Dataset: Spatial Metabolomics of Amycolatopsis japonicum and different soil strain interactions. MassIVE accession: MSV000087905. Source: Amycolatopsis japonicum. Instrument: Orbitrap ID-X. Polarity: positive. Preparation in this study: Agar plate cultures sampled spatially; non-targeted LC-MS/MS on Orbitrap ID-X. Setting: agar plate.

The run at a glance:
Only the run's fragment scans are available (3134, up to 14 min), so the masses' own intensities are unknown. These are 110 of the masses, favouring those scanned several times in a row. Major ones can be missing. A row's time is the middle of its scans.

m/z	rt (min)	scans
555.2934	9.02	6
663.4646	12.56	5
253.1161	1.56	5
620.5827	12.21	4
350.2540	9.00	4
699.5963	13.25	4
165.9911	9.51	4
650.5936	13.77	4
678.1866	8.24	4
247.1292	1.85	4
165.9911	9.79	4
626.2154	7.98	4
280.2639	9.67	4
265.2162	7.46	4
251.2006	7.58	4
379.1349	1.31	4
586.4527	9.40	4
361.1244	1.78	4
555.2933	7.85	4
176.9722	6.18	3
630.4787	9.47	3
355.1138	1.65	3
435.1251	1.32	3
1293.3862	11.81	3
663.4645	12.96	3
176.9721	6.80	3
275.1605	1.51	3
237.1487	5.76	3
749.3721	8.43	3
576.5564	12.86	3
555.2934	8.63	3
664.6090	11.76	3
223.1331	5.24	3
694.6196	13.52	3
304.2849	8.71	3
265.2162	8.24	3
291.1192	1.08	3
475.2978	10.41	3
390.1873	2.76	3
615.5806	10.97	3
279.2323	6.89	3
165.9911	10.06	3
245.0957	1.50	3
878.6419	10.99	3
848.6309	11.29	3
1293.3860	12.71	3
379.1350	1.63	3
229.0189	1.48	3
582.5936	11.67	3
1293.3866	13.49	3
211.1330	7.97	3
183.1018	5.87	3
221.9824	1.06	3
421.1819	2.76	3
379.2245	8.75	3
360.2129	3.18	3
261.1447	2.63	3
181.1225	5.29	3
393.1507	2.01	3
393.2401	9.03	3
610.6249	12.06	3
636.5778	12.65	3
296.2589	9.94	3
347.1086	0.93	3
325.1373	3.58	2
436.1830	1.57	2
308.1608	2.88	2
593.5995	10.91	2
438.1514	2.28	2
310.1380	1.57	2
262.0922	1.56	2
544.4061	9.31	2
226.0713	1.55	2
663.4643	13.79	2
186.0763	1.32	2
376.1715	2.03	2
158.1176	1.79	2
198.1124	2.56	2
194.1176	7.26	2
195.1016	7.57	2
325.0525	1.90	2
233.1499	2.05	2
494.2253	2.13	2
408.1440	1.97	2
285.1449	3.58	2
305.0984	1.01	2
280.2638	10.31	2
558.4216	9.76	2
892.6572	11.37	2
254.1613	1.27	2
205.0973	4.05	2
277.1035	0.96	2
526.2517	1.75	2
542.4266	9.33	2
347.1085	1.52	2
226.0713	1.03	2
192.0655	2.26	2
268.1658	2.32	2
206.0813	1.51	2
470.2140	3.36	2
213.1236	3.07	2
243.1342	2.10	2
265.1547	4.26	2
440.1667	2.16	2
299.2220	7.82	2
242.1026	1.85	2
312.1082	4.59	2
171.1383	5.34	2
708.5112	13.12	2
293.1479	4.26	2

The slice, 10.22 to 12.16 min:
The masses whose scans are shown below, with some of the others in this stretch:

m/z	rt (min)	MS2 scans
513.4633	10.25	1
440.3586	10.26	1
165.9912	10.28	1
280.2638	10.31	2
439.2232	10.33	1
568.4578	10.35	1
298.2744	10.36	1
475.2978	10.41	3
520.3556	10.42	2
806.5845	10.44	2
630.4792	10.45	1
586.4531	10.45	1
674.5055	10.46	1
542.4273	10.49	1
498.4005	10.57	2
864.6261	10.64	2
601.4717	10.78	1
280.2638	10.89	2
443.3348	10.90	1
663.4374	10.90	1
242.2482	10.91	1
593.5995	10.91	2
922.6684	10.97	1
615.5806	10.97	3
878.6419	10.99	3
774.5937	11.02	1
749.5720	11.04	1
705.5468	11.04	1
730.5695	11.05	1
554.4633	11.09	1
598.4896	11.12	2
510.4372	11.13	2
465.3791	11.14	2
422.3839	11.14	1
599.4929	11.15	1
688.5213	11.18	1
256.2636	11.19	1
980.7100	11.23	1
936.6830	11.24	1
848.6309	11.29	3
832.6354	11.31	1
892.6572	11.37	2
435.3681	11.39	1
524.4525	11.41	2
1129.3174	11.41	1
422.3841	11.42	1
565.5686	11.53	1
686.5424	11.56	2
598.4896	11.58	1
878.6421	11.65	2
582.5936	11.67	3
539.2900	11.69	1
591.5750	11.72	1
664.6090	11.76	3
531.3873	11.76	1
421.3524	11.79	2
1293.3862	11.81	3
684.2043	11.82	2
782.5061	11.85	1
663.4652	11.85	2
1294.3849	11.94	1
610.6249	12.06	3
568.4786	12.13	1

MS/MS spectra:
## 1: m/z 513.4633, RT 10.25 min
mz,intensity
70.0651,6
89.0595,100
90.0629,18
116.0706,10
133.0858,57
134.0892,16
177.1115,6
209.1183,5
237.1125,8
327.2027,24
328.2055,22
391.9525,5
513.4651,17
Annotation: Low-mass fragments fit 133.0858 C6H13O3+, 116.0706 C5H10NO2+, 89.0595 C4H9O2+, 70.0651 C4H8N+. Possible markers: 133.0858 (polyethylene glycol unit), 89.0595 (polyethylene glycol unit). Formula: undetermined. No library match.

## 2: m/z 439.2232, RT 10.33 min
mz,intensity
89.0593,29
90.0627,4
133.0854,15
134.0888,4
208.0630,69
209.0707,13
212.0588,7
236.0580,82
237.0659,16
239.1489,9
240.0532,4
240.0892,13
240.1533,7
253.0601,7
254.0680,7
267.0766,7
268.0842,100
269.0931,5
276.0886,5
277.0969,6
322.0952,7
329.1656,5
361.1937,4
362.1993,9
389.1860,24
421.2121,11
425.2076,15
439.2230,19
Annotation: Ion C25H31N2O5+, likely [M+H]+ of C25H30N2O5; structure open.
Candidates for C25H30N2O5 [M+H]+, with the chance of each:
  streptophenazine M, COC(=O)c1cccc2nc3c(C(O)C(CCCCC(C)C)C(=O)OC)cccc3nc12, p=8%
  CCC(C)CCCC(C(=O)OC)C(O)c1cccc2nc3c(C(=O)OC)cccc3nc12, p=6%
  not listed, p=86%
Fragment ions:
  208.0630 = C13H8N2O+•
  209.0707 = C13H9N2O+
  236.0580 = C14H8N2O2+•
  237.0659 = C14H9N2O2+
  240.0892 = C14H12N2O2+•
  253.0601 = C14H9N2O3+
  267.0766 = C15H11N2O3+
  268.0842 = C15H12N2O3+•
  277.0969 = C17H13N2O2+
  329.1656 = C22H21N2O+
  389.1860 = C24H25N2O3+
  421.2121 = C25H29N2O4+ (loss of H2O)
  425.2076 = C24H29N2O5+ (loss of CH2)
  439.2230 = C25H31N2O5+ precursor

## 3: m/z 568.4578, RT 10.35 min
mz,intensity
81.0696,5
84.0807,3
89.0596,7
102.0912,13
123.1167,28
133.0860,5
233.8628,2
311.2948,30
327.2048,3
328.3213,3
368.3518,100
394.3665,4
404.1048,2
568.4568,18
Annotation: The ion is C33H62NO6+.
Fragment ions:
  81.0696 = C6H9+
  102.0912 = C5H12NO+
  123.1167 = C9H15+
  311.2948 = C20H39O2+
  368.3518 = C23H46NO2+
  394.3665 = C25H48NO2+
  568.4568 = C33H62NO6+ precursor

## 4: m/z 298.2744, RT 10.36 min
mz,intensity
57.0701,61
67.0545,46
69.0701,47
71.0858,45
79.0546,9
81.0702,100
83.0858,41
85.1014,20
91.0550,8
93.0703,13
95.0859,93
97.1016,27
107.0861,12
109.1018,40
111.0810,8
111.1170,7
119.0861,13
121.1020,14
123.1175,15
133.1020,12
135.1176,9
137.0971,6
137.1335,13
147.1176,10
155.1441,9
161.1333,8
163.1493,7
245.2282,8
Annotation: The ion is C18H36NO2+.
Fragment ions:
  57.0701 = C4H9+
  67.0545 = C5H7+
  69.0701 = C5H9+
  71.0858 = C5H11+
  79.0546 = C6H7+
  81.0702 = C6H9+
  83.0858 = C6H11+
  85.1014 = C6H13+
  91.0550 = C7H7+
  93.0703 = C7H9+
  95.0859 = C7H11+
  97.1016 = C7H13+
  107.0861 = C8H11+
  109.1018 = C8H13+
  111.0810 = C7H11O+
  111.1170 = C8H15+
  119.0861 = C9H11+
  121.1020 = C9H13+
  123.1175 = C9H15+
  133.1020 = C10H13+
  135.1176 = C10H15+
  147.1176 = C11H15+
  161.1333 = C12H17+

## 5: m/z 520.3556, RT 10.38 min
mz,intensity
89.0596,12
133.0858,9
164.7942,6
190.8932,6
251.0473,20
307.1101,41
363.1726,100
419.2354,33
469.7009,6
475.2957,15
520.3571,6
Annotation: [M+NH4]+ of C30H47O4P; best candidate, uncertain: bis(2,4-ditert-butylphenyl) ethyl phosphate, CCOP(=O)(Oc1ccc(C(C)(C)C)cc1C(C)(C)C)Oc1ccc(C(C)(C)C)cc1C(C)(C)C.
Candidates for C30H47O4P [M+NH4]+, with the chance of each:
  bis(2,4-ditert-butylphenyl) ethyl phosphate, CCOP(=O)(Oc1ccc(C(C)(C)C)cc1C(C)(C)C)Oc1ccc(C(C)(C)C)cc1C(C)(C)C, p=63%
  not listed, p=37%
Fragment ions:
  251.0473 = C12H12O4P+
  307.1101 = C16H20O4P+
  363.1726 = C20H28O4P+
  419.2354 = C24H36O4P+
  475.2957 = C28H44O4P+ (loss of C2H7N)
  520.3571 = C30H51NO4P+ precursor

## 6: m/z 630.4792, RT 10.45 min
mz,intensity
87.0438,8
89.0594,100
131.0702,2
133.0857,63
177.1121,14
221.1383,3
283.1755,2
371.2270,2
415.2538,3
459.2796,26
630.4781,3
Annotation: Ion C31H68NO11+, likely [M+NH4]+ of C31H64O11; structure open. Likely class: Organooxygen compounds.
Candidates for C31H64O11 [M+NH4]+, with the chance of each:
  CCCCCCCCCCCOCCOCCOCCOCCOCCOCCOCCOCCOCCOCCO, p=13%
  CCCCCCCCCC(C)OCCOCCOCCOCCOCCOCCOCCOCCOCCOCCO (in silico), p=3%
  not listed, p=84%
Fragment ions:
  87.0438 = C4H7O2+
  89.0594 = C4H9O2+
  133.0857 = C6H13O3+
  177.1121 = C8H17O4+
  459.2796 = C20H43O11+
  630.4781 = C31H68NO11+ precursor

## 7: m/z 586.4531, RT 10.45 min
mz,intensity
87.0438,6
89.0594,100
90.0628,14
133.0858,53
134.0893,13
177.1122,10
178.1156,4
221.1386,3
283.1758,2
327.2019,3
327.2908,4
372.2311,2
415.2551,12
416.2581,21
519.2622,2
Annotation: Ion C29H64NO10+, likely [M+NH4]+ of C29H60O10; structure open. Likely class: Organooxygen compounds.
Candidates for C29H60O10 [M+NH4]+, with the chance of each:
  CCCCCCCCCCCOCCOCCOCCOCCOCCOCCOCCOCCOCCO, p=17%
  CCCCCCCCCC(C)OCCOCCOCCOCCOCCOCCOCCOCCOCCO (in silico), p=5%
  not listed, p=78%
Fragment ions:
  87.0438 = C4H7O2+
  89.0594 = C4H9O2+
  133.0858 = C6H13O3+
  177.1122 = C8H17O4+
  415.2551 = C18H39O10+

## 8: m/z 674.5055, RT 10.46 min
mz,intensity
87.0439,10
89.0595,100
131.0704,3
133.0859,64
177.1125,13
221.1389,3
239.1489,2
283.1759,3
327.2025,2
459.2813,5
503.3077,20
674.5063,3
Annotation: Ion C33H72NO12+, likely [M+NH4]+ of C33H68O12; structure open. Likely class: Organooxygen compounds.
Candidates for C33H68O12 [M+NH4]+, with the chance of each:
  CCCCCCCCCCCOCCOCCOCCOCCOCCOCCOCCOCCOCCOCCOCCO, p=26%
  CCCCCCCCCC(C)OCCOCCOCCOCCOCCOCCOCCOCCOCCOCCOCCO (in silico), p=4%
  not listed, p=70%
Fragment ions:
  87.0439 = C4H7O2+
  89.0595 = C4H9O2+
  133.0859 = C6H13O3+
  177.1125 = C8H17O4+
  459.2813 = C20H43O11+
  503.3077 = C22H47O12+
  674.5063 = C33H72NO12+ precursor

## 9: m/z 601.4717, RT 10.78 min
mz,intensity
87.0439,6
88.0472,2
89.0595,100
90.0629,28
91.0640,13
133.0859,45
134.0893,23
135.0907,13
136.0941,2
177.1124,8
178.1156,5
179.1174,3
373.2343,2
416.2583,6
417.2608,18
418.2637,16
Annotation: Likely Polidocanol, CCCCCCCCCCCCOCCOCCOCCOCCOCCOCCOCCOCCOCCO or a close isomer (C30H62O10, [M+NH4]+). Likely class: Organooxygen compounds. The selected precursor is its M+1 isotope peak.

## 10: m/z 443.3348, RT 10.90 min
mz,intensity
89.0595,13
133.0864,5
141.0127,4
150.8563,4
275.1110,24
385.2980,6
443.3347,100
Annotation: The ion is C23H48NaO6+. This ion alone may not settle the call.

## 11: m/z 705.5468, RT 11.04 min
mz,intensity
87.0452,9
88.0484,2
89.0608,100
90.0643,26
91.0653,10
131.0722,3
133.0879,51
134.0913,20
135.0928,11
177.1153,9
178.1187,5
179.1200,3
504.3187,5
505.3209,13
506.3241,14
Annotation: Ion formula probably C34H77N2O12+. This ion alone may not settle the call.

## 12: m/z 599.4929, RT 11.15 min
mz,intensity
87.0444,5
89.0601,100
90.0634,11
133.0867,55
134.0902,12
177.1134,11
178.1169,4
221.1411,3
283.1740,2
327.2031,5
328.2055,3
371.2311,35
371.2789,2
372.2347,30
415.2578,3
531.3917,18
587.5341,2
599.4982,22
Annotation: Ion C31H68NO9+, likely [M+NH4]+ of C31H64O9; structure open. The selected precursor is its M+1 isotope peak.

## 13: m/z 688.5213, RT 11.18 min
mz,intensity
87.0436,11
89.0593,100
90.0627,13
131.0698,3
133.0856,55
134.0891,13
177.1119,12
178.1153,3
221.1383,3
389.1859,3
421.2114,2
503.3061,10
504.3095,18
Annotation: Ion C34H74NO12+, likely [M+NH4]+ of C34H70O12; structure open. Likely class: Organooxygen compounds.
Candidates for C34H70O12 [M+NH4]+, with the chance of each:
  CCCCCCCCCCCCOCCOCCOCCOCCOCCOCCOCCOCCOCCOCCOCCO, p=36%
  CCCCCCCCCCC(C)OCCOCCOCCOCCOCCOCCOCCOCCOCCOCCOCCO (in silico), p=4%
  not listed, p=60%
Fragment ions:
  87.0436 = C4H7O2+
  89.0593 = C4H9O2+
  133.0856 = C6H13O3+
  177.1119 = C8H17O4+
  503.3061 = C22H47O12+

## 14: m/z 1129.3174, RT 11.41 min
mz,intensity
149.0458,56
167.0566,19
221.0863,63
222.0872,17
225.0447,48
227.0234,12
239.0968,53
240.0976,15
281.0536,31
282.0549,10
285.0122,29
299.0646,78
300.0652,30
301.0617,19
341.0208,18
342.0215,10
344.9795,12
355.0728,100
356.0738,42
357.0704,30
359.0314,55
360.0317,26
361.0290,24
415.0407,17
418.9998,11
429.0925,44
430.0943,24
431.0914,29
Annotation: Low-mass fragments fit 167.0566 C6H7N4O2+, 149.0458 C6H5N4O+. Formula: undetermined. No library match.

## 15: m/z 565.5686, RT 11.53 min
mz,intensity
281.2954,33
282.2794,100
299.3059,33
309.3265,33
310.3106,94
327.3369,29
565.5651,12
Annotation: Tentatively N-[2-(hexadecanoylamino)ethyl]octadecanamide, CCCCCCCCCCCCCCCCCC(=O)NCCNC(=O)CCCCCCCCCCCCCCC or a related isomer (C36H72N2O2, [M+H]+). Likely class: Fatty Acyls.
Fragment ions:
  281.2954 = C18H37N2+
  282.2794 = C18H36NO+
  299.3059 = C18H39N2O+
  309.3265 = C20H41N2+
  310.3106 = C20H40NO+
  327.3369 = C20H43N2O+
  565.5651 = C36H73N2O2+ precursor

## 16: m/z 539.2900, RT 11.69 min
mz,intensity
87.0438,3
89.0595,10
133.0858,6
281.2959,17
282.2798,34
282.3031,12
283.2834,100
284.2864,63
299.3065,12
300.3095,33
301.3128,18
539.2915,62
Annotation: Low-mass fragments fit 133.0858 C6H13O3+, 89.0595 C4H9O2+. Formula: undetermined. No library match.

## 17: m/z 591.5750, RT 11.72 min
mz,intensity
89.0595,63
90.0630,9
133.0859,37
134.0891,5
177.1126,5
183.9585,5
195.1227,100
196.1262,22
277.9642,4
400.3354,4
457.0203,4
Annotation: Low-mass fragments fit 133.0859 C6H13O3+, 89.0595 C4H9O2+. Possible markers: 133.0859 (polyethylene glycol unit), 89.0595 (polyethylene glycol unit). Formula: undetermined. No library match.

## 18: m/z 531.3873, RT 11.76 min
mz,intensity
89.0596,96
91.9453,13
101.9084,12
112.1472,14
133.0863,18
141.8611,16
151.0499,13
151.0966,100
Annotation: Ion C27H56NaO8+, likely [M+Na]+ of C27H56O8; structure open. This ion alone may not settle the call.
Fragment ions:
  151.0966 = C6H15O4+

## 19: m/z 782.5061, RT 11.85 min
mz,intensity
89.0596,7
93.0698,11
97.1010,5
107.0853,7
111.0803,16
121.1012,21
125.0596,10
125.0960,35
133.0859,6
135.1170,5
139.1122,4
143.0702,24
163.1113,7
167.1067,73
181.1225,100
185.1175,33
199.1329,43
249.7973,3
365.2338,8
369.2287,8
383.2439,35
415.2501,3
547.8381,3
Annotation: C42H68O12, seen as [M+NH4]+. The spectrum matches Dinactin, CCC1CC2CCC(O2)C(C)C(=O)OC(C)CC2CCC(O2)C(C)C(=O)OC(CC)CC2CCC(O2)C(C)C(=O)OC(C)CC2CCC(O2)C(C)C(=O)O1 (MSI level 2). Regioisomers cannot be ruled out by MS2.
Fragment ions:
  93.0698 = C7H9+
  111.0803 = C7H11O+
  121.1012 = C9H13+
  125.0960 = C8H13O+
  143.0702 = C7H11O3+
  163.1113 = C11H15O+
  167.1067 = C10H15O2+
  181.1225 = C11H17O2+
  185.1175 = C10H17O3+
  199.1329 = C11H19O3+
  383.2439 = C21H35O6+

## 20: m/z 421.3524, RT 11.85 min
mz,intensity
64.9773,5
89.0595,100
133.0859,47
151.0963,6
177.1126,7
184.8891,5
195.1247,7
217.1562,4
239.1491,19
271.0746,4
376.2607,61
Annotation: Ion C23H49O6+, likely [M+H]+ of C23H48O6; structure open. Likely class: Organooxygen compounds.
Candidates for C23H48O6 [M+H]+, with the chance of each:
  2-[2-[2-[2-(2-tridecoxyethoxy)ethoxy]ethoxy]ethoxy]ethanol, CCCCCCCCCCCCCOCCOCCOCCOCCOCCO, p=16%
  CCCCCCCCCCCC(C)OCCOCCOCCOCCOCCO (in silico), p=8%
  not listed, p=76%
Fragment ions:
  151.0963 = C6H15O4+
  239.1491 = C10H23O6+

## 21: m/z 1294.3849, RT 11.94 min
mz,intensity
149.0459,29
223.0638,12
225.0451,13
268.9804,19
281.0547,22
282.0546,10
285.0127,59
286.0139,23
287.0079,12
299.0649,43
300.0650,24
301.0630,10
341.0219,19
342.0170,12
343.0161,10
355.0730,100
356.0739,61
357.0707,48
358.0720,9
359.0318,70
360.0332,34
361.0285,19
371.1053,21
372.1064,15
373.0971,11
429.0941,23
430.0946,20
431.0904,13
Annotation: Low-mass fragments fit 149.0459 C6H5N4O+. Formula: undetermined. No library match.

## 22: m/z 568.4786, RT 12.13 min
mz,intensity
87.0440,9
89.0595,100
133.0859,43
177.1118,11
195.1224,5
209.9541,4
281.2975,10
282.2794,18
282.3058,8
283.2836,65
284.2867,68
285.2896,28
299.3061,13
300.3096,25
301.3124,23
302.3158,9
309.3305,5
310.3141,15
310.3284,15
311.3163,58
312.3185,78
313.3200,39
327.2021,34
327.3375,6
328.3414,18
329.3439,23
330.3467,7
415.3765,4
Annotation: Ion formula probably C30H66NO8+.

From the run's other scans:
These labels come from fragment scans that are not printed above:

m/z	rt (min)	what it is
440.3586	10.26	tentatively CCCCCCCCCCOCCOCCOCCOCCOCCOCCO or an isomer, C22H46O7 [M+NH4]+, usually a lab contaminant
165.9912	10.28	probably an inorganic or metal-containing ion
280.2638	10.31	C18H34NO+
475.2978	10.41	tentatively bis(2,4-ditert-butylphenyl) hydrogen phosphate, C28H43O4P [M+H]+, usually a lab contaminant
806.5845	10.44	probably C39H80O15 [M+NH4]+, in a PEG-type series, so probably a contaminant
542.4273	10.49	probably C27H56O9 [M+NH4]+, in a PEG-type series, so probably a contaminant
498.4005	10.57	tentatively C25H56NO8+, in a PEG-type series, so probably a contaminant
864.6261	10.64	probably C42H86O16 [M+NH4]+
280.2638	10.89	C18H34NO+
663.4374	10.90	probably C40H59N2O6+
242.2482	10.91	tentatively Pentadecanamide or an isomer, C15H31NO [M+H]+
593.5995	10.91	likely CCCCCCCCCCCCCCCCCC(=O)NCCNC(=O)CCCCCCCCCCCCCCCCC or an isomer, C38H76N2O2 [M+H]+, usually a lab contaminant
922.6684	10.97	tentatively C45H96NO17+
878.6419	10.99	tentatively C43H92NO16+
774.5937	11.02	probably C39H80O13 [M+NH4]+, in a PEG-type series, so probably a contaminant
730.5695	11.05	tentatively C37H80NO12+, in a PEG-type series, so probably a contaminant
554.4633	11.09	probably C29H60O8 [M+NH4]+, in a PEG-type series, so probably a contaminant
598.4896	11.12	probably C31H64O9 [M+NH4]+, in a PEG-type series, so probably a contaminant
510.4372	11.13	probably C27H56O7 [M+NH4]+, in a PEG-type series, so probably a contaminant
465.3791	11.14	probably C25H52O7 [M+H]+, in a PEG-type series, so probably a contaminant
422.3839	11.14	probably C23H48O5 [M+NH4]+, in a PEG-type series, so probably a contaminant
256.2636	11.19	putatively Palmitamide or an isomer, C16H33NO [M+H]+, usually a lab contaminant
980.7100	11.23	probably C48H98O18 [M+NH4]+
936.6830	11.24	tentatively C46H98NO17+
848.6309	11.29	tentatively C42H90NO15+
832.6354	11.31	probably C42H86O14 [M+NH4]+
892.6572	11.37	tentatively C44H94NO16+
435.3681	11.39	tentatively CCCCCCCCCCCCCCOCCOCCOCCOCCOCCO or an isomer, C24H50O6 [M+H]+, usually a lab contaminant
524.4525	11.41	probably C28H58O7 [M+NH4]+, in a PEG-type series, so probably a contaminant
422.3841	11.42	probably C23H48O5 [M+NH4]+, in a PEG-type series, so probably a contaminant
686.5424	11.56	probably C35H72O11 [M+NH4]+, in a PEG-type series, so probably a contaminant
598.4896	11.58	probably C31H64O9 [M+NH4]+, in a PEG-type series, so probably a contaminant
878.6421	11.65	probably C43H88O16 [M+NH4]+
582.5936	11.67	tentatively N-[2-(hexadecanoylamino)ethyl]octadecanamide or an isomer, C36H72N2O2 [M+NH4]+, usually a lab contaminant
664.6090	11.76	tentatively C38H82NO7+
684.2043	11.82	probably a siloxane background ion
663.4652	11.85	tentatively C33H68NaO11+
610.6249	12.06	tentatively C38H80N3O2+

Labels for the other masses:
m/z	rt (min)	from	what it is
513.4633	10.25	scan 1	no label
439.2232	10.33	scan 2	probably C25H30N2O5 [M+H]+
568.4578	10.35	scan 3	C33H62NO6+
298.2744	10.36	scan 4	C18H36NO2+
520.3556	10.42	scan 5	tentatively bis(2,4-ditert-butylphenyl) ethyl phosphate, C30H47O4P [M+NH4]+, usually a lab contaminant
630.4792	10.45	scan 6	probably C31H64O11 [M+NH4]+, in a PEG-type series, so probably a contaminant
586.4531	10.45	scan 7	probably C29H60O10 [M+NH4]+, in a PEG-type series, so probably a contaminant
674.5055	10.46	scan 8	probably C33H68O12 [M+NH4]+, in a PEG-type series, so probably a contaminant
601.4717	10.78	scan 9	perhaps an isotope peak of C30H66NO10+
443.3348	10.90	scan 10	probably C23H48NaO6+
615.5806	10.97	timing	probably [M+Na]+ of the molecule that gives 593.5995 (C38H76N2O2), usually a lab contaminant
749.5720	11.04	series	probably an ethoxylated polymer, in a series with steps of C2H4O
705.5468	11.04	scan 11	tentatively C34H77N2O12+
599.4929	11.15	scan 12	perhaps an isotope peak of C31H68NO9+
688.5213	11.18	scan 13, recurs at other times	probably C34H70O12 [M+NH4]+ (perhaps background, or a peak's tail)
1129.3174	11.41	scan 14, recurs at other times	no label (perhaps background, or a peak's tail)
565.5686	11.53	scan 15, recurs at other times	tentatively N-[2-(hexadecanoylamino)ethyl]octadecanamide or an isomer, C36H72N2O2 [M+H]+, usually a lab contaminant (perhaps background, or a peak's tail)
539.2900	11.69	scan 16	no label
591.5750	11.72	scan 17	no label
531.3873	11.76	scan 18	probably C27H56O8 [M+Na]+
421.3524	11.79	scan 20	probably C23H48O6 [M+H]+, in a PEG-type series, so probably a contaminant
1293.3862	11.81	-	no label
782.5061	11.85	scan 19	putatively Dinactin, C42H68O12 [M+NH4]+
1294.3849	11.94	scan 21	no label
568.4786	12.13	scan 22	tentatively C30H66NO8+

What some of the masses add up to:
- At 10.91 min, 2 masses probably come from one molecule, likely CCCCCCCCCCCCCCCCCC(=O)NCCNC(=O)CCCCCCCCCCCCCCCCC or an isomer (C38H76N2O2), usually a lab contaminant: 593.5995 [M+H]+ and 615.5806 [M+Na]+.